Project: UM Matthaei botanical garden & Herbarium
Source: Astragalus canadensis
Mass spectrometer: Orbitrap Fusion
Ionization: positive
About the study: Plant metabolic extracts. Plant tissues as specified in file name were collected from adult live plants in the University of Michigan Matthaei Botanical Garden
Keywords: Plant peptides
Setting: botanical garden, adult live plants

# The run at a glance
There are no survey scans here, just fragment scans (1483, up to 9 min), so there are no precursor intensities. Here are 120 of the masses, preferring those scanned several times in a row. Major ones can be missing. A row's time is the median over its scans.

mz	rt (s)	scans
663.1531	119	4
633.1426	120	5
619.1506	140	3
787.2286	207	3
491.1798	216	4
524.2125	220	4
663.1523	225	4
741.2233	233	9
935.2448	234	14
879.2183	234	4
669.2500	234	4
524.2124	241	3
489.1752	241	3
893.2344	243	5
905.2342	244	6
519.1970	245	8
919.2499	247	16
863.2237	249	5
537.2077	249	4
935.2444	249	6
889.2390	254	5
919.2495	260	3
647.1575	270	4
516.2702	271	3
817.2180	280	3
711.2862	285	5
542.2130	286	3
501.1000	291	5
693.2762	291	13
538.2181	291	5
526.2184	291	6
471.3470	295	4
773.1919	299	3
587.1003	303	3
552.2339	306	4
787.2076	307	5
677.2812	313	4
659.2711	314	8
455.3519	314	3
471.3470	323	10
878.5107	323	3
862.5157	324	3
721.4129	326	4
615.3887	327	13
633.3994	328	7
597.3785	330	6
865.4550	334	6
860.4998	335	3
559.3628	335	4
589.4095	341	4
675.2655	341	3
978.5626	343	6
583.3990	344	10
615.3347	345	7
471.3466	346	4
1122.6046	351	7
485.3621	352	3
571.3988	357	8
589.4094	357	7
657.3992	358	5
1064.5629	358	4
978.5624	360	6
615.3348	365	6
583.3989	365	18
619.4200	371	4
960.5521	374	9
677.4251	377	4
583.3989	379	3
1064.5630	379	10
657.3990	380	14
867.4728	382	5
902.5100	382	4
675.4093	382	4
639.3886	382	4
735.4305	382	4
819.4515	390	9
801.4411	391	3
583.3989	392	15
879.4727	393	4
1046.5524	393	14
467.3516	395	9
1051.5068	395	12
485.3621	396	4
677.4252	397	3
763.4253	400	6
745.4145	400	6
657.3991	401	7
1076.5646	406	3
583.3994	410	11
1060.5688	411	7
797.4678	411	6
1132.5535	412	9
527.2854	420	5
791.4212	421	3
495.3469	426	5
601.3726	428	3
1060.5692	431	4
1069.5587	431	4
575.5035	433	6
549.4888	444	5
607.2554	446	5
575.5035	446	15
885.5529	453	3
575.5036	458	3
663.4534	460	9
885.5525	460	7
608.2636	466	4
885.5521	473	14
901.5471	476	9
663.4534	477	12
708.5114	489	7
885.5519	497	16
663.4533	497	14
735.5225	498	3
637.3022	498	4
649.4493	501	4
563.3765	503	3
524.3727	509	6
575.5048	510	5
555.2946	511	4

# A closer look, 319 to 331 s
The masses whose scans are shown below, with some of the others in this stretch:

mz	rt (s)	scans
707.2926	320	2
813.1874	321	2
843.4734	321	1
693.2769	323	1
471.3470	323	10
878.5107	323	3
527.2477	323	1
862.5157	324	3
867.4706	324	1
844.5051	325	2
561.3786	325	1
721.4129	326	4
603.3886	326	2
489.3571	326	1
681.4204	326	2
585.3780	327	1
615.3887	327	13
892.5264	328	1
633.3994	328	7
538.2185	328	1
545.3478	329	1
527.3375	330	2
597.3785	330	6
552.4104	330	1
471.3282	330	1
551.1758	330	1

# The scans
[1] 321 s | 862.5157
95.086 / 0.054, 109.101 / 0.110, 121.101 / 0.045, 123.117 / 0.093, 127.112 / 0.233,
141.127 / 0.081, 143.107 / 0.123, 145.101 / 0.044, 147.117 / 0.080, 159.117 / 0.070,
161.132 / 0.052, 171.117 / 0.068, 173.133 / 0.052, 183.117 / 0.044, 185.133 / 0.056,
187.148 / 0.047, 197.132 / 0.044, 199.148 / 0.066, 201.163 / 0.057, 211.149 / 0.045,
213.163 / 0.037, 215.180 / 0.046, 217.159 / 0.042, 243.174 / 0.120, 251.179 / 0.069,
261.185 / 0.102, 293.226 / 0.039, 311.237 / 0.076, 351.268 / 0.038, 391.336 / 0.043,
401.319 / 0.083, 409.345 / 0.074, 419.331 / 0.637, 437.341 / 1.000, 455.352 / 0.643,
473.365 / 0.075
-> C43H76NO16+; most likely C43H72O16 as [M+NH4]+. No structure assigned. Confidence 0.97. Likely class: Steroids and steroid derivatives.
Assigned peaks:
  m/z 473.365 C30H49O4+
  m/z 455.352 C30H47O3+
  m/z 437.341 C30H45O2+
  m/z 419.331 C30H43O+
  m/z 391.336 C29H43+
  m/z 311.237 C22H31O+
  m/z 261.185 C17H25O2+
  m/z 251.179 C19H23+
  m/z 243.174 C17H23O+
  m/z 217.159 C15H21O+
  m/z 215.180 C16H23+
  m/z 211.149 C16H19+
  m/z 201.163 C15H21+
  m/z 199.148 C15H19+
  m/z 197.132 C15H17+
  m/z 187.148 C14H19+
  m/z 185.133 C14H17+
  m/z 183.117 C14H15+
  m/z 173.133 C13H17+
  m/z 171.117 C13H15+
  m/z 161.132 C12H17+
  m/z 159.117 C12H15+
  m/z 147.117 C11H15+
  m/z 145.101 C11H13+
  m/z 143.107 C8H15O2+
  m/z 141.127 C9H17O+
  m/z 127.112 C8H15O+
  m/z 121.101 C9H13+
  m/z 109.101 C8H13+
  m/z 95.086 C7H11+
Structure candidates for C43H72O16 [M+NH4]+, most likely first:
  CC(=O)OC1C(O)COC(OC(C)(C)C(O)CCC(C)C2C(O)CC3(C)C4C(O)CC5C(C)(C)C(OC6OC(CO)C(O)C(O)C6O)CCC56CC46CCC23CO)C1O: 0.13
  none of these: 0.87

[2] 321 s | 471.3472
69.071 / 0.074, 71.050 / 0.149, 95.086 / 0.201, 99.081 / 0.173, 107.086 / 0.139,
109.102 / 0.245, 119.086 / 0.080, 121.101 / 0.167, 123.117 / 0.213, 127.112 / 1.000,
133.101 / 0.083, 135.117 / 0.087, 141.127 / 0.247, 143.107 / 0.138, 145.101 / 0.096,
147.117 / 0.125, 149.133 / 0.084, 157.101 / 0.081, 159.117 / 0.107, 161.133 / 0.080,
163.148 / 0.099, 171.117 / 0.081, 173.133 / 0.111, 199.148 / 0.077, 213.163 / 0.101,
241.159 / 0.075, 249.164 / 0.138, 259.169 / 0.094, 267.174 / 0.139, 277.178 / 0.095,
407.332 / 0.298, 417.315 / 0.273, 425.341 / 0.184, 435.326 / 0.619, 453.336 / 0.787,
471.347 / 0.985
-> The ion is C30H47O4+. Confidence 1.00.
Assigned peaks:
  m/z 471.347 precursor
  m/z 453.336 C30H45O3+ (H2O lost)
  m/z 435.326 C30H43O2+ (2 H2O lost)
  m/z 425.341 C29H45O2+ (CH2O2 lost)
  m/z 417.315 C30H41O+ (3 H2O lost)
  m/z 407.332 C29H43O+ (CH2O2 + H2O lost)
  m/z 267.174 C19H23O+
  m/z 259.169 C17H23O2+
  m/z 249.164 C19H21+
  m/z 241.159 C17H21O+
  m/z 213.163 C16H21+
  m/z 199.148 C15H19+
  m/z 173.133 C13H17+
  m/z 171.117 C13H15+
  m/z 163.148 C12H19+
  m/z 161.133 C12H17+
  m/z 159.117 C12H15+
  m/z 157.101 C12H13+
  m/z 149.133 C11H17+
  m/z 147.117 C11H15+
  m/z 145.101 C11H13+
  m/z 143.107 C8H15O2+
  m/z 141.127 C9H17O+
  m/z 135.117 C10H15+
  m/z 133.101 C10H13+
  m/z 127.112 C8H15O+
  m/z 121.101 C9H13+
  m/z 119.086 C9H11+
  m/z 109.102 C8H13+
  m/z 107.086 C8H11+
  m/z 99.081 C6H11O+
  m/z 95.086 C7H11+
  m/z 71.050 C4H7O+
  m/z 69.071 C5H9+

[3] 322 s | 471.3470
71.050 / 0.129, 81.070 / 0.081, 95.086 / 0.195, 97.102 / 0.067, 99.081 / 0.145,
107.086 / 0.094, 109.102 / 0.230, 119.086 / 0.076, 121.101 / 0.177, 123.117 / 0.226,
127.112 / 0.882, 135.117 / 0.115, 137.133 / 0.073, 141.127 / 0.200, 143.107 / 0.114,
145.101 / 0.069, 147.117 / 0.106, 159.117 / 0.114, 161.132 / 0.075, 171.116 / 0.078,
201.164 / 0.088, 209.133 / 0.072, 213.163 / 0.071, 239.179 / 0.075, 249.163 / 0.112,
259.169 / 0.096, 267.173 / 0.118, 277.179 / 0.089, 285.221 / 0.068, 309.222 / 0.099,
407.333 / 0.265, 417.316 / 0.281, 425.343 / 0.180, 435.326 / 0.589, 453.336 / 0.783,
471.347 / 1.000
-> The ion is C30H47O4+. Confidence 1.00.
Assigned peaks:
  m/z 471.347 precursor
  m/z 453.336 C30H45O3+ (H2O lost)
  m/z 435.326 C30H43O2+ (2 H2O lost)
  m/z 425.343 C29H45O2+ (CH2O2 lost)
  m/z 417.316 C30H41O+ (3 H2O lost)
  m/z 407.333 C29H43O+ (CH2O2 + H2O lost)
  m/z 309.222 C22H29O+
  m/z 285.221 C20H29O+
  m/z 277.179 C17H25O3+
  m/z 259.169 C17H23O2+
  m/z 239.179 C18H23+
  m/z 213.163 C16H21+
  m/z 209.133 C16H17+
  m/z 201.164 C15H21+
  m/z 171.116 C13H15+
  m/z 161.132 C12H17+
  m/z 159.117 C12H15+
  m/z 147.117 C11H15+
  m/z 145.101 C11H13+
  m/z 143.107 C8H15O2+
  m/z 141.127 C9H17O+
  m/z 137.133 C10H17+
  m/z 135.117 C10H15+
  m/z 127.112 C8H15O+
  m/z 121.101 C9H13+
  m/z 119.086 C9H11+
  m/z 109.102 C8H13+
  m/z 107.086 C8H11+
  m/z 99.081 C6H11O+
  m/z 97.102 C7H13+
  m/z 95.086 C7H11+
  m/z 81.070 C6H9+
  m/z 71.050 C4H7O+

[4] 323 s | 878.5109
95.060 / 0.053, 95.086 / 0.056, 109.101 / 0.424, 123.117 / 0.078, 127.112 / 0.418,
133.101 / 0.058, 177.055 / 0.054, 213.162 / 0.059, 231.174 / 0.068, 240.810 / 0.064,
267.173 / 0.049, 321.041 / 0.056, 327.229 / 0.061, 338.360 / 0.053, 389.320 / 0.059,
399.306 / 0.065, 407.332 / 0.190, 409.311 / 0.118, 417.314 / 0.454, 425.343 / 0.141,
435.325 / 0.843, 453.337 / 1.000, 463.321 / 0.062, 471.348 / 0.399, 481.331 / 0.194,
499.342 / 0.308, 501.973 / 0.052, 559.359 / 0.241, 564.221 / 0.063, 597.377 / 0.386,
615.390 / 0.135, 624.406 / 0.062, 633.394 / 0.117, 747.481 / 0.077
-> The ion is C43H76NO17+. Confidence 0.98.
Assigned peaks:
  m/z 481.331 C31H45O4+
  m/z 471.348 C30H47O4+
  m/z 463.321 C31H43O3+
  m/z 453.337 C30H45O3+
  m/z 435.325 C30H43O2+
  m/z 425.343 C29H45O2+
  m/z 409.311 C28H41O2+
  m/z 407.332 C29H43O+
  m/z 399.306 C30H39+
  m/z 389.320 C29H41+
  m/z 231.174 C16H23O+
  m/z 177.055 C10H9O3+
  m/z 133.101 C10H13+
  m/z 127.112 C8H15O+
  m/z 109.101 C8H13+
  m/z 95.086 C7H11+

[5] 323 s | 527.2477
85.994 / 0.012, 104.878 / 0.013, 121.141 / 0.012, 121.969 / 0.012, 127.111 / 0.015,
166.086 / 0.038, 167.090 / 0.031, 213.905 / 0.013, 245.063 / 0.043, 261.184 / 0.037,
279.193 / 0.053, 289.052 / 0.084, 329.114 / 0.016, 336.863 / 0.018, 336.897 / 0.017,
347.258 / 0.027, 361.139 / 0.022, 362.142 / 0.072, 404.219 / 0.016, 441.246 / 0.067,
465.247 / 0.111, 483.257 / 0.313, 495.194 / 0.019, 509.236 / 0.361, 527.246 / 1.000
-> C24H40NaO11+; most likely C24H40O11 as [M+Na]+. No structure assigned. Confidence 0.71.
Assigned peaks:
  m/z 527.246 precursor
  m/z 509.236 C24H38NaO10+ (H2O lost)
  m/z 483.257 C23H40NaO9+ (CO2 lost)
  m/z 465.247 C23H38NaO8+ (CH2O3 lost)
  m/z 441.246 C21H38NaO8+ (C3H2O3 lost)
  m/z 279.193 C15H28NaO3+
  m/z 261.184 C15H26NaO2+
  m/z 245.063 C8H14NaO7+
  m/z 127.111 C8H15O+

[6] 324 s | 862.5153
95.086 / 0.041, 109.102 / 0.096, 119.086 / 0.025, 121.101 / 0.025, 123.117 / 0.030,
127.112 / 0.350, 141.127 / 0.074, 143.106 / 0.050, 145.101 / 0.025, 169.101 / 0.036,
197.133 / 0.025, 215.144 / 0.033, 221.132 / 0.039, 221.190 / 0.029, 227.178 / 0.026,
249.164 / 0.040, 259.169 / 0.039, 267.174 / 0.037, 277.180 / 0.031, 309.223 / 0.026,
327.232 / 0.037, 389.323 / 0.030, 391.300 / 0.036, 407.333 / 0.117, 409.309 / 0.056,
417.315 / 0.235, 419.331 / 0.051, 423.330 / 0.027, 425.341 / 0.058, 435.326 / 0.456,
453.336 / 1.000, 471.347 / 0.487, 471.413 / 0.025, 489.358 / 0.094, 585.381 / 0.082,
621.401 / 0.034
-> C43H76NO16+; most likely C43H72O16 as [M+NH4]+. No structure assigned. Confidence 0.95.
Assigned peaks:
  m/z 489.358 C30H49O5+
  m/z 471.347 C30H47O4+
  m/z 453.336 C30H45O3+
  m/z 435.326 C30H43O2+
  m/z 425.341 C29H45O2+
  m/z 419.331 C30H43O+
  m/z 417.315 C30H41O+
  m/z 407.333 C29H43O+
  m/z 143.106 C8H15O2+
  m/z 141.127 C9H17O+
  m/z 127.112 C8H15O+
  m/z 109.102 C8H13+
  m/z 95.086 C7H11+

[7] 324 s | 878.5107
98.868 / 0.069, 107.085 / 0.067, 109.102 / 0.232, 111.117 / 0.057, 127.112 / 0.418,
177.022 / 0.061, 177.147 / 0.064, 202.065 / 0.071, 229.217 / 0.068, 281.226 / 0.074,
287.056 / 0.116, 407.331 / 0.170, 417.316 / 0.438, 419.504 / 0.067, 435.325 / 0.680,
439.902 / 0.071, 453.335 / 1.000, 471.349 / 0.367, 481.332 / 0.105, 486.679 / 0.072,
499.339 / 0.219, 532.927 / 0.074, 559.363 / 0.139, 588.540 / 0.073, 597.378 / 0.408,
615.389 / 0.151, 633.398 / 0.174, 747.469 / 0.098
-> The ion is C43H76NO17+. Confidence 0.98.
Assigned peaks:
  m/z 747.469 C42H67O11+
  m/z 588.540 C38H70NO3+
  m/z 481.332 C31H45O4+
  m/z 471.349 C30H47O4+
  m/z 453.335 C30H45O3+
  m/z 435.325 C30H43O2+
  m/z 417.316 C30H41O+
  m/z 407.331 C29H43O+
  m/z 287.056 C15H11O6+
  m/z 281.226 C21H29+
  m/z 229.217 C14H29O2+
  m/z 202.065 C15H8N+
  m/z 127.112 C8H15O+
  m/z 111.117 C8H15+
  m/z 109.102 C8H13+
  m/z 107.085 C8H11+

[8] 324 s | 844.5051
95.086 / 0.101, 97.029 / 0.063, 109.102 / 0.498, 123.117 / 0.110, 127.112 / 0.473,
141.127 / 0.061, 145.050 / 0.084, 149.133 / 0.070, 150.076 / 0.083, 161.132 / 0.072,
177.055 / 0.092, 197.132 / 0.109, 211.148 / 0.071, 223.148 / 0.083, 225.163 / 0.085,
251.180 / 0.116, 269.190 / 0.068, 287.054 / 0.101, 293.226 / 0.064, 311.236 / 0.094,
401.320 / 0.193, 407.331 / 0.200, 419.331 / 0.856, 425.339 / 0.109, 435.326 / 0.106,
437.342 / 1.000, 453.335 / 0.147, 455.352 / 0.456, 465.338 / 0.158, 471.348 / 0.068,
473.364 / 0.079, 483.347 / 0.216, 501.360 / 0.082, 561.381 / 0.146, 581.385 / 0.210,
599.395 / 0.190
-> C43H74NO15+; most likely C43H70O15 as [M+NH4]+. No structure assigned. Confidence 0.97.
Assigned peaks:
  m/z 561.381 C33H53O7+
  m/z 501.360 C31H49O5+
  m/z 483.347 C31H47O4+
  m/z 473.364 C30H49O4+
  m/z 471.348 C30H47O4+
  m/z 455.352 C30H47O3+
  m/z 453.335 C30H45O3+
  m/z 437.342 C30H45O2+
  m/z 435.326 C30H43O2+
  m/z 419.331 C30H43O+
  m/z 407.331 C29H43O+
  m/z 401.320 C30H41+
  m/z 269.190 C19H25O+
  m/z 251.180 C19H23+
  m/z 225.163 C17H21+
  m/z 223.148 C17H19+
  m/z 211.148 C16H19+
  m/z 197.132 C15H17+
  m/z 177.055 C10H9O3+
  m/z 161.132 C12H17+
  m/z 150.076 C5H12NO4+
  m/z 149.133 C11H17+
  m/z 145.050 C6H9O4+
  m/z 141.127 C9H17O+
  m/z 127.112 C8H15O+
  m/z 109.102 C8H13+
  m/z 97.029 C5H5O2+
  m/z 95.086 C7H11+

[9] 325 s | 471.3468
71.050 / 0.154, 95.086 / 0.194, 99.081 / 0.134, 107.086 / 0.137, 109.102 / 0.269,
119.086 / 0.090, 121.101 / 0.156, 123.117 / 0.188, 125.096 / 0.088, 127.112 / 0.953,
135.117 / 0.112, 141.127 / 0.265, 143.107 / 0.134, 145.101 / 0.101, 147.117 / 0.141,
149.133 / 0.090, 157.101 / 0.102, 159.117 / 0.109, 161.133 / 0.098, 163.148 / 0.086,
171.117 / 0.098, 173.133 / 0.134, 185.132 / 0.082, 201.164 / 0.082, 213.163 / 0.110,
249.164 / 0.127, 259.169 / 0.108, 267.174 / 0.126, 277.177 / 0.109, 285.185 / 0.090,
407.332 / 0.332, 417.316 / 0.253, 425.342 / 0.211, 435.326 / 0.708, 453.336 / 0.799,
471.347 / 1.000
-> The ion is C30H47O4+. Confidence 1.00.
Assigned peaks:
  m/z 471.347 precursor
  m/z 453.336 C30H45O3+ (H2O lost)
  m/z 435.326 C30H43O2+ (2 H2O lost)
  m/z 425.342 C29H45O2+ (CH2O2 lost)
  m/z 417.316 C30H41O+ (3 H2O lost)
  m/z 407.332 C29H43O+ (CH2O2 + H2O lost)
  m/z 285.185 C19H25O2+
  m/z 267.174 C19H23O+
  m/z 259.169 C17H23O2+
  m/z 249.164 C19H21+
  m/z 213.163 C16H21+
  m/z 201.164 C15H21+
  m/z 185.132 C14H17+
  m/z 173.133 C13H17+
  m/z 171.117 C13H15+
  m/z 163.148 C12H19+
  m/z 161.133 C12H17+
  m/z 159.117 C12H15+
  m/z 157.101 C12H13+
  m/z 149.133 C11H17+
  m/z 147.117 C11H15+
  m/z 145.101 C11H13+
  m/z 143.107 C8H15O2+
  m/z 141.127 C9H17O+
  m/z 135.117 C10H15+
  m/z 127.112 C8H15O+
  m/z 125.096 C8H13O+
  m/z 121.101 C9H13+
  m/z 119.086 C9H11+
  m/z 109.102 C8H13+
  m/z 107.086 C8H11+
  m/z 99.081 C6H11O+
  m/z 95.086 C7H11+
  m/z 71.050 C4H7O+

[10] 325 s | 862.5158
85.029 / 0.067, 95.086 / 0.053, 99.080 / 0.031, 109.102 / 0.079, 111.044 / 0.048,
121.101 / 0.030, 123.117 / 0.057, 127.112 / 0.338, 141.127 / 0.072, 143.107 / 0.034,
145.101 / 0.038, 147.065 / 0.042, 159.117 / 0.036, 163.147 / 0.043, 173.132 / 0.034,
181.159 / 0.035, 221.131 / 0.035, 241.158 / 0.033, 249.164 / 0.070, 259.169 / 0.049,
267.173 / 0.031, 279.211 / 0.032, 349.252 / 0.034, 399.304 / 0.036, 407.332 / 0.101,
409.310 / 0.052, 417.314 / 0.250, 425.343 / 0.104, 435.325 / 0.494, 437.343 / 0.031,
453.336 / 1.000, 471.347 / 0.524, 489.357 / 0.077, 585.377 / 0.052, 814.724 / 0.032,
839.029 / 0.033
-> C43H76NO16+; most likely C43H72O16 as [M+NH4]+. No structure assigned. Confidence 0.95.
Assigned peaks:
  m/z 489.357 C30H49O5+
  m/z 471.347 C30H47O4+
  m/z 453.336 C30H45O3+
  m/z 435.325 C30H43O2+
  m/z 425.343 C29H45O2+
  m/z 417.314 C30H41O+
  m/z 409.310 C28H41O2+
  m/z 407.332 C29H43O+
  m/z 259.169 C17H23O2+
  m/z 249.164 C19H21+
  m/z 147.065 C6H11O4+
  m/z 141.127 C9H17O+
  m/z 127.112 C8H15O+
  m/z 111.044 C6H7O2+
  m/z 109.102 C8H13+
  m/z 95.086 C7H11+
  m/z 85.029 C4H5O2+

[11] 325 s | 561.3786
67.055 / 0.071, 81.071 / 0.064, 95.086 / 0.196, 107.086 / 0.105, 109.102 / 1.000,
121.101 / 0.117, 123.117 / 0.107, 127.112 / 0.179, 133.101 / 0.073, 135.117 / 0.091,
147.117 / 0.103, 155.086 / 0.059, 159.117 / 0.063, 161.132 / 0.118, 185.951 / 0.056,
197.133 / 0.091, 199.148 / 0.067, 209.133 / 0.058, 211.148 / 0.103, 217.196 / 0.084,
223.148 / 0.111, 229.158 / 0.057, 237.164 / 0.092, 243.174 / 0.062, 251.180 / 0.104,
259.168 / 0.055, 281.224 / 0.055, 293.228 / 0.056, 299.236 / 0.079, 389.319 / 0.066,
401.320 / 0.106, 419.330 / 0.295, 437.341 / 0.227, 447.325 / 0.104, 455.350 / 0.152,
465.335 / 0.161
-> Best ion formula, uncertain: C33H53O7+. Confidence 0.84.
Assigned peaks:
  m/z 465.335 C31H45O3+
  m/z 447.325 C31H43O2+
  m/z 437.341 C30H45O2+
  m/z 419.330 C30H43O+
  m/z 401.320 C30H41+
  m/z 293.228 C22H29+
  m/z 251.180 C19H23+
  m/z 237.164 C18H21+
  m/z 223.148 C17H19+
  m/z 217.196 C16H25+
  m/z 211.148 C16H19+
  m/z 209.133 C16H17+
  m/z 199.148 C15H19+
  m/z 197.133 C15H17+
  m/z 161.132 C12H17+
  m/z 159.117 C12H15+
  m/z 155.086 C12H11+
  m/z 147.117 C11H15+
  m/z 135.117 C10H15+
  m/z 133.101 C10H13+
  m/z 127.112 C8H15O+
  m/z 121.101 C9H13+
  m/z 109.102 C8H13+
  m/z 107.086 C8H11+
  m/z 95.086 C7H11+
  m/z 81.071 C6H9+
  m/z 67.055 C5H7+

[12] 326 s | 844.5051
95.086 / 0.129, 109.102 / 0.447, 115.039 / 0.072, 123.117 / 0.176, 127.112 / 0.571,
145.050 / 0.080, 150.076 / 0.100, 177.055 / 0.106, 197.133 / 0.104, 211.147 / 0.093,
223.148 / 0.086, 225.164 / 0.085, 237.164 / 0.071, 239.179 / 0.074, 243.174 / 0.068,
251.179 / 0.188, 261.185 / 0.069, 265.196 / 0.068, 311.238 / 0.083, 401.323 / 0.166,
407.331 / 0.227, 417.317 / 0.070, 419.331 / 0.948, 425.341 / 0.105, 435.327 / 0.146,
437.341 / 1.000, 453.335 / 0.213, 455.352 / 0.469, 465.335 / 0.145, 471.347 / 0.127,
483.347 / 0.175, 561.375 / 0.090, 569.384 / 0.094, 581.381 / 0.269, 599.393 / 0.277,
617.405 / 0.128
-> The ion is C43H74NO15+. Confidence 0.99.
Assigned peaks:
  m/z 617.405 C36H57O8+
  m/z 483.347 C31H47O4+
  m/z 471.347 C30H47O4+
  m/z 455.352 C30H47O3+
  m/z 437.341 C30H45O2+
  m/z 435.327 C30H43O2+
  m/z 425.341 C29H45O2+
  m/z 419.331 C30H43O+
  m/z 417.317 C30H41O+
  m/z 407.331 C29H43O+
  m/z 401.323 C30H41+
  m/z 311.238 C22H31O+
  m/z 265.196 C20H25+
  m/z 261.185 C17H25O2+
  m/z 251.179 C19H23+
  m/z 243.174 C17H23O+
  m/z 239.179 C18H23+
  m/z 237.164 C18H21+
  m/z 225.164 C17H21+
  m/z 223.148 C17H19+
  m/z 197.133 C15H17+
  m/z 177.055 C10H9O3+
  m/z 150.076 C5H12NO4+
  m/z 145.050 C6H9O4+
  m/z 127.112 C8H15O+
  m/z 115.039 C5H7O3+
  m/z 109.102 C8H13+
  m/z 95.086 C7H11+

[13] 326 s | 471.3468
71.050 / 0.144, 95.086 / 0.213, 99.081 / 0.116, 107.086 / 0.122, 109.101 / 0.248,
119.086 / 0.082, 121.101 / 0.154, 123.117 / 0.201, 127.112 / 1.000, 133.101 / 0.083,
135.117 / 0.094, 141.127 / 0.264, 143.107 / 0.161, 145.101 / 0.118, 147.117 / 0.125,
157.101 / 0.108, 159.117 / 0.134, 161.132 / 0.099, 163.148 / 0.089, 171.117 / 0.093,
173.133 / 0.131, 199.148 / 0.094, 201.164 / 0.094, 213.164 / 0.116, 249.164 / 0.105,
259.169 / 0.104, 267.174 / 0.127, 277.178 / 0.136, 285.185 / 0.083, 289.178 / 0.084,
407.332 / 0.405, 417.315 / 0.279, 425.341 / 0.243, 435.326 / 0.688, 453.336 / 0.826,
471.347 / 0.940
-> The ion is C30H47O4+. Confidence 1.00.
Assigned peaks:
  m/z 471.347 precursor
  m/z 453.336 C30H45O3+ (H2O lost)
  m/z 435.326 C30H43O2+ (2 H2O lost)
  m/z 425.341 C29H45O2+ (CH2O2 lost)
  m/z 417.315 C30H41O+ (3 H2O lost)
  m/z 407.332 C29H43O+ (CH2O2 + H2O lost)
  m/z 285.185 C19H25O2+
  m/z 267.174 C19H23O+
  m/z 259.169 C17H23O2+
  m/z 249.164 C19H21+
  m/z 213.164 C16H21+
  m/z 201.164 C15H21+
  m/z 199.148 C15H19+
  m/z 173.133 C13H17+
  m/z 171.117 C13H15+
  m/z 163.148 C12H19+
  m/z 161.132 C12H17+
  m/z 159.117 C12H15+
  m/z 157.101 C12H13+
  m/z 147.117 C11H15+
  m/z 145.101 C11H13+
  m/z 143.107 C8H15O2+
  m/z 141.127 C9H17O+
  m/z 135.117 C10H15+
  m/z 133.101 C10H13+
  m/z 127.112 C8H15O+
  m/z 121.101 C9H13+
  m/z 119.086 C9H11+
  m/z 109.101 C8H13+
  m/z 107.086 C8H11+
  m/z 99.081 C6H11O+
  m/z 95.086 C7H11+
  m/z 71.050 C4H7O+

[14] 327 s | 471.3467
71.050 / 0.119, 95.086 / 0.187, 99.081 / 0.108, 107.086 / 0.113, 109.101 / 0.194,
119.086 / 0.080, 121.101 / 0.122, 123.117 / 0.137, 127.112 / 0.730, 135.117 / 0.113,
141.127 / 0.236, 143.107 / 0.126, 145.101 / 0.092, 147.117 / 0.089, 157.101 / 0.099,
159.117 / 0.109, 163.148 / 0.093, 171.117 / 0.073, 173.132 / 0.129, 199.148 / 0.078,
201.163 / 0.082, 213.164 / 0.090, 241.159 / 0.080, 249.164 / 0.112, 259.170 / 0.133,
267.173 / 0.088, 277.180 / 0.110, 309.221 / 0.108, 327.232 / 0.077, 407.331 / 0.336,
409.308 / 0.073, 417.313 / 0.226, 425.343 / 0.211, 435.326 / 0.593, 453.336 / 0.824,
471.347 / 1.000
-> The ion is C30H47O4+. Confidence 1.00.
Assigned peaks:
  m/z 471.347 precursor
  m/z 453.336 C30H45O3+ (H2O lost)
  m/z 435.326 C30H43O2+ (2 H2O lost)
  m/z 425.343 C29H45O2+ (CH2O2 lost)
  m/z 407.331 C29H43O+ (CH2O2 + H2O lost)
  m/z 327.232 C22H31O2+
  m/z 309.221 C22H29O+
  m/z 277.180 C17H25O3+
  m/z 259.170 C17H23O2+
  m/z 249.164 C19H21+
  m/z 241.159 C17H21O+
  m/z 213.164 C16H21+
  m/z 199.148 C15H19+
  m/z 173.132 C13H17+
  m/z 171.117 C13H15+
  m/z 163.148 C12H19+
  m/z 159.117 C12H15+
  m/z 157.101 C12H13+
  m/z 147.117 C11H15+
  m/z 145.101 C11H13+
  m/z 143.107 C8H15O2+
  m/z 141.127 C9H17O+
  m/z 135.117 C10H15+
  m/z 127.112 C8H15O+
  m/z 121.101 C9H13+
  m/z 119.086 C9H11+
  m/z 109.101 C8H13+
  m/z 107.086 C8H11+
  m/z 99.081 C6H11O+
  m/z 95.086 C7H11+
  m/z 71.050 C4H7O+

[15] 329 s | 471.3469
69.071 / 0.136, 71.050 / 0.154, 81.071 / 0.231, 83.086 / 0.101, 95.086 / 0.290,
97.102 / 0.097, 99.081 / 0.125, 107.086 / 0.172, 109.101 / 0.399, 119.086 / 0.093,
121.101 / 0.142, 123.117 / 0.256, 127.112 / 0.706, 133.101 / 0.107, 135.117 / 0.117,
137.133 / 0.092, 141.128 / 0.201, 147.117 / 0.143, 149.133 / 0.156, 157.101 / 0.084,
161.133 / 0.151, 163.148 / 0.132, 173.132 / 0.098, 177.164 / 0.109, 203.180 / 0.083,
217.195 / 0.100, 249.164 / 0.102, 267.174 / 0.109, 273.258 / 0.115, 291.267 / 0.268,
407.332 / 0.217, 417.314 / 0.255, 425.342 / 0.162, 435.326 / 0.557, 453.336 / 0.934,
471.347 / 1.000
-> The ion is C30H47O4+. Confidence 1.00.
Assigned peaks:
  m/z 471.347 precursor
  m/z 453.336 C30H45O3+ (H2O lost)
  m/z 435.326 C30H43O2+ (2 H2O lost)
  m/z 425.342 C29H45O2+ (CH2O2 lost)
  m/z 407.332 C29H43O+ (CH2O2 + H2O lost)
  m/z 273.258 C20H33+
  m/z 267.174 C19H23O+
  m/z 249.164 C19H21+
  m/z 217.195 C16H25+
  m/z 203.180 C15H23+
  m/z 177.164 C13H21+
  m/z 173.132 C13H17+
  m/z 163.148 C12H19+
  m/z 161.133 C12H17+
  m/z 157.101 C12H13+
  m/z 149.133 C11H17+
  m/z 147.117 C11H15+
  m/z 141.128 C9H17O+
  m/z 137.133 C10H17+
  m/z 135.117 C10H15+
  m/z 133.101 C10H13+
  m/z 127.112 C8H15O+
  m/z 121.101 C9H13+
  m/z 119.086 C9H11+
  m/z 109.101 C8H13+
  m/z 107.086 C8H11+
  m/z 99.081 C6H11O+
  m/z 97.102 C7H13+
  m/z 95.086 C7H11+
  m/z 83.086 C6H11+
  m/z 81.071 C6H9+
  m/z 71.050 C4H7O+
  m/z 69.071 C5H9+

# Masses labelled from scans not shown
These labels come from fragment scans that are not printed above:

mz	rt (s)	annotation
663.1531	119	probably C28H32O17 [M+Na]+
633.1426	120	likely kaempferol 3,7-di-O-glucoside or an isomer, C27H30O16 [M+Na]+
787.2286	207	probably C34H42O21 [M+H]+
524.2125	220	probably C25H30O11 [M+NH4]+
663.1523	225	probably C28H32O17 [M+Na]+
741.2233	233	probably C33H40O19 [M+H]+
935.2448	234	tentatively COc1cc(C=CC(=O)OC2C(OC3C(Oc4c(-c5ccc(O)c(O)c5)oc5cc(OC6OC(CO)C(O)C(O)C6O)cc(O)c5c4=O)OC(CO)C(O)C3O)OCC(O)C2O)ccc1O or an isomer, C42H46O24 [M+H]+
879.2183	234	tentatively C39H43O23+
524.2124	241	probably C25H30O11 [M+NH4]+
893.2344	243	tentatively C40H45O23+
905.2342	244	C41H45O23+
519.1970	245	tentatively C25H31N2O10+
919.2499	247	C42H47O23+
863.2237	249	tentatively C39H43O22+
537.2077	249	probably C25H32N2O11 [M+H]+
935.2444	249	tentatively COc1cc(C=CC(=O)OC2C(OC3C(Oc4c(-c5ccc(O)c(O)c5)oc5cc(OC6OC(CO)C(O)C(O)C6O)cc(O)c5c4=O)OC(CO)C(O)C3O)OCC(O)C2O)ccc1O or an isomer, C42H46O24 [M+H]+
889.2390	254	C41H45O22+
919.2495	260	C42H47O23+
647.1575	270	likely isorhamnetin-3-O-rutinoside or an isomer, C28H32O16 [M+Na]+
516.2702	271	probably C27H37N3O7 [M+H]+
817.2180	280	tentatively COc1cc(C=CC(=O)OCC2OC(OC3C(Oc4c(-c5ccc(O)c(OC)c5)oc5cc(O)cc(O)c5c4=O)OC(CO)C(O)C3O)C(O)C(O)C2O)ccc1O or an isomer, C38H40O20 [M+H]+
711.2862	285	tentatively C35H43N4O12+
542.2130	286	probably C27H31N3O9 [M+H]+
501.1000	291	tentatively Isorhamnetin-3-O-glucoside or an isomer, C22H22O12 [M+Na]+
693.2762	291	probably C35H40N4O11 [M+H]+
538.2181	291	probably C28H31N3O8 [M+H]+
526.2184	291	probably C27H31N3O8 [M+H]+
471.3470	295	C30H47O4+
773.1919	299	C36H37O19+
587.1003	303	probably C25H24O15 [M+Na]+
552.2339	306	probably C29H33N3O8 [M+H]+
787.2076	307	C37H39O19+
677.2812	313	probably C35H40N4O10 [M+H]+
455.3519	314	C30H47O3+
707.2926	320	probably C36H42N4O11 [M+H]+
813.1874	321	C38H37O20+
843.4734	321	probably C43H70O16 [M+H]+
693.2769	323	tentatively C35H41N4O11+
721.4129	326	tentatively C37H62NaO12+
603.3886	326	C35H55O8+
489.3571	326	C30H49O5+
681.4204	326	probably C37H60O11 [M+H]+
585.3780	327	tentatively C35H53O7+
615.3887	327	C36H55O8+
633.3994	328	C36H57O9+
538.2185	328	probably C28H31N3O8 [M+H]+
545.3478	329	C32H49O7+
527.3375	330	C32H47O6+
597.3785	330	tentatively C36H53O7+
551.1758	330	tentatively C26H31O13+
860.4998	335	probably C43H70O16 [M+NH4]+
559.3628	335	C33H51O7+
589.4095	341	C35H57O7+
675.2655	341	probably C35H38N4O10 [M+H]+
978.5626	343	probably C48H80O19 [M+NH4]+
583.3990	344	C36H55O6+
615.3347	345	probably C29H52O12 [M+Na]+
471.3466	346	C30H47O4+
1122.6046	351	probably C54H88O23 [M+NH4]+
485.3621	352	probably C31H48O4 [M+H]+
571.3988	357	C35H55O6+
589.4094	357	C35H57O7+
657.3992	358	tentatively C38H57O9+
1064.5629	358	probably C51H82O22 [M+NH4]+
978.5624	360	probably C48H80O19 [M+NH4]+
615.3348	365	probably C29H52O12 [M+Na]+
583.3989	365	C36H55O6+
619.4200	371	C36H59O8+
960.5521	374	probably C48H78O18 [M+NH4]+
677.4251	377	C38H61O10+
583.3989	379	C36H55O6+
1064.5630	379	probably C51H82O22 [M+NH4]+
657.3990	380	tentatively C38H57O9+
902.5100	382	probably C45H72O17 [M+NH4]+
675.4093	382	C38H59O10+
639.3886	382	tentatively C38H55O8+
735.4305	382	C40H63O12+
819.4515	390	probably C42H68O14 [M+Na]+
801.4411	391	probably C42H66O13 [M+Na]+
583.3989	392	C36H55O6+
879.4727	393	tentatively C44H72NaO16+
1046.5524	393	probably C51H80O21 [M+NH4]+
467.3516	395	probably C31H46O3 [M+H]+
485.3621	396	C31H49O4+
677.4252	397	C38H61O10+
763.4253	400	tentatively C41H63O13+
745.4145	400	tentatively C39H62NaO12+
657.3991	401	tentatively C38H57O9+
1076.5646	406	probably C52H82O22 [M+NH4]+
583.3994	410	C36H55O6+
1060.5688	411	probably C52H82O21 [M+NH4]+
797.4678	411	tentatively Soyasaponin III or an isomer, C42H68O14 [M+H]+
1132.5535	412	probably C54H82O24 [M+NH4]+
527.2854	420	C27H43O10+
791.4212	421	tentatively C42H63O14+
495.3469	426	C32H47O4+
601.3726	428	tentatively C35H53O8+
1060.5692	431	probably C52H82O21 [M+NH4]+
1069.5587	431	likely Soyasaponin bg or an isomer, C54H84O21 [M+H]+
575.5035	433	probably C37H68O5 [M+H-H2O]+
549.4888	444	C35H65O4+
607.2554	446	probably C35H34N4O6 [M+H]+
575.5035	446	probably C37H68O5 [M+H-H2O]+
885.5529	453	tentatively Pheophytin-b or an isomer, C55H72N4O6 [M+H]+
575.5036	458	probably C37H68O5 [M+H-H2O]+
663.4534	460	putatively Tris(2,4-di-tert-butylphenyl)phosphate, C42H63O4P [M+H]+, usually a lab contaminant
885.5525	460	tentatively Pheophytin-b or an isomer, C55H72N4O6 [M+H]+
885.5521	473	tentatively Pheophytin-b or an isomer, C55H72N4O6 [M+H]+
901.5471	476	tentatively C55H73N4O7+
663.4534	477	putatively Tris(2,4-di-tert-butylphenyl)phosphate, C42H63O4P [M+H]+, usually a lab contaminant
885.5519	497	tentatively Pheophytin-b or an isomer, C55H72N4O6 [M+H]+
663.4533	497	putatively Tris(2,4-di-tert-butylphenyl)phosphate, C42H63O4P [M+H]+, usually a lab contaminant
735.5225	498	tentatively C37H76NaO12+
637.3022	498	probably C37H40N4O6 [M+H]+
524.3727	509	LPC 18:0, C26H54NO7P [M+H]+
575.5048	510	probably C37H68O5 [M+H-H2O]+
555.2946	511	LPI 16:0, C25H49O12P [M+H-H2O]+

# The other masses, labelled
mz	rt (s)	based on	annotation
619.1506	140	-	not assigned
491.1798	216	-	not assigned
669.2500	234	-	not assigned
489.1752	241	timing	probably [M+H-H2O]+ of the molecule that gives 524.2124 (C25H30O11)
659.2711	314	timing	probably [M+H-H2O]+ of the molecule that gives 677.2812 (C35H40N4O10)
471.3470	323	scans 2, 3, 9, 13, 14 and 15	C30H47O4+
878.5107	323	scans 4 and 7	C43H76NO17+
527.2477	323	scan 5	probably C24H40O11 [M+Na]+
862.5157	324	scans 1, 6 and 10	probably C43H72O16 [M+NH4]+
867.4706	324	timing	probably [M+Na]+ of the molecule that gives 862.5157 (C43H72O16)
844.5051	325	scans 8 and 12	probably C43H70O15 [M+NH4]+
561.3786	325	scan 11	tentatively C33H53O7+
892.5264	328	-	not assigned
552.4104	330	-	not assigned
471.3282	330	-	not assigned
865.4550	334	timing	probably [M+Na]+ of the molecule that gives 860.4998 (C43H70O16)
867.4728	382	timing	probably [M+H-H2O]+ of the molecule that gives 902.5100 (C45H72O17)
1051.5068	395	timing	probably [M+Na]+ of the molecule that gives 1046.5524 (C51H80O21)
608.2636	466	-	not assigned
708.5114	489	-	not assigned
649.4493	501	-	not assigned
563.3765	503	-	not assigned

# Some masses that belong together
- At 241 s, 2 masses probably come from one molecule, C25H30O11: 524.2124 [M+NH4]+ and 489.1752 [M+H-H2O]+.
- At 313 s, 2 masses probably come from one molecule, C35H40N4O10: 677.2812 [M+H]+ and 659.2711 [M+H-H2O]+.
- At 324 s, 2 masses probably come from one molecule, C43H72O16: 862.5157 [M+NH4]+ and 867.4706 [M+Na]+.
- At 335 s, 2 masses probably come from one molecule, C43H70O16: 860.4998 [M+NH4]+ and 865.4550 [M+Na]+.
- At 382 s, 2 masses probably come from one molecule, C45H72O17: 902.5100 [M+NH4]+ and 867.4728 [M+H-H2O]+.
- At 393 s, 2 masses probably come from one molecule, C51H80O21: 1046.5524 [M+NH4]+ and 1051.5068 [M+Na]+.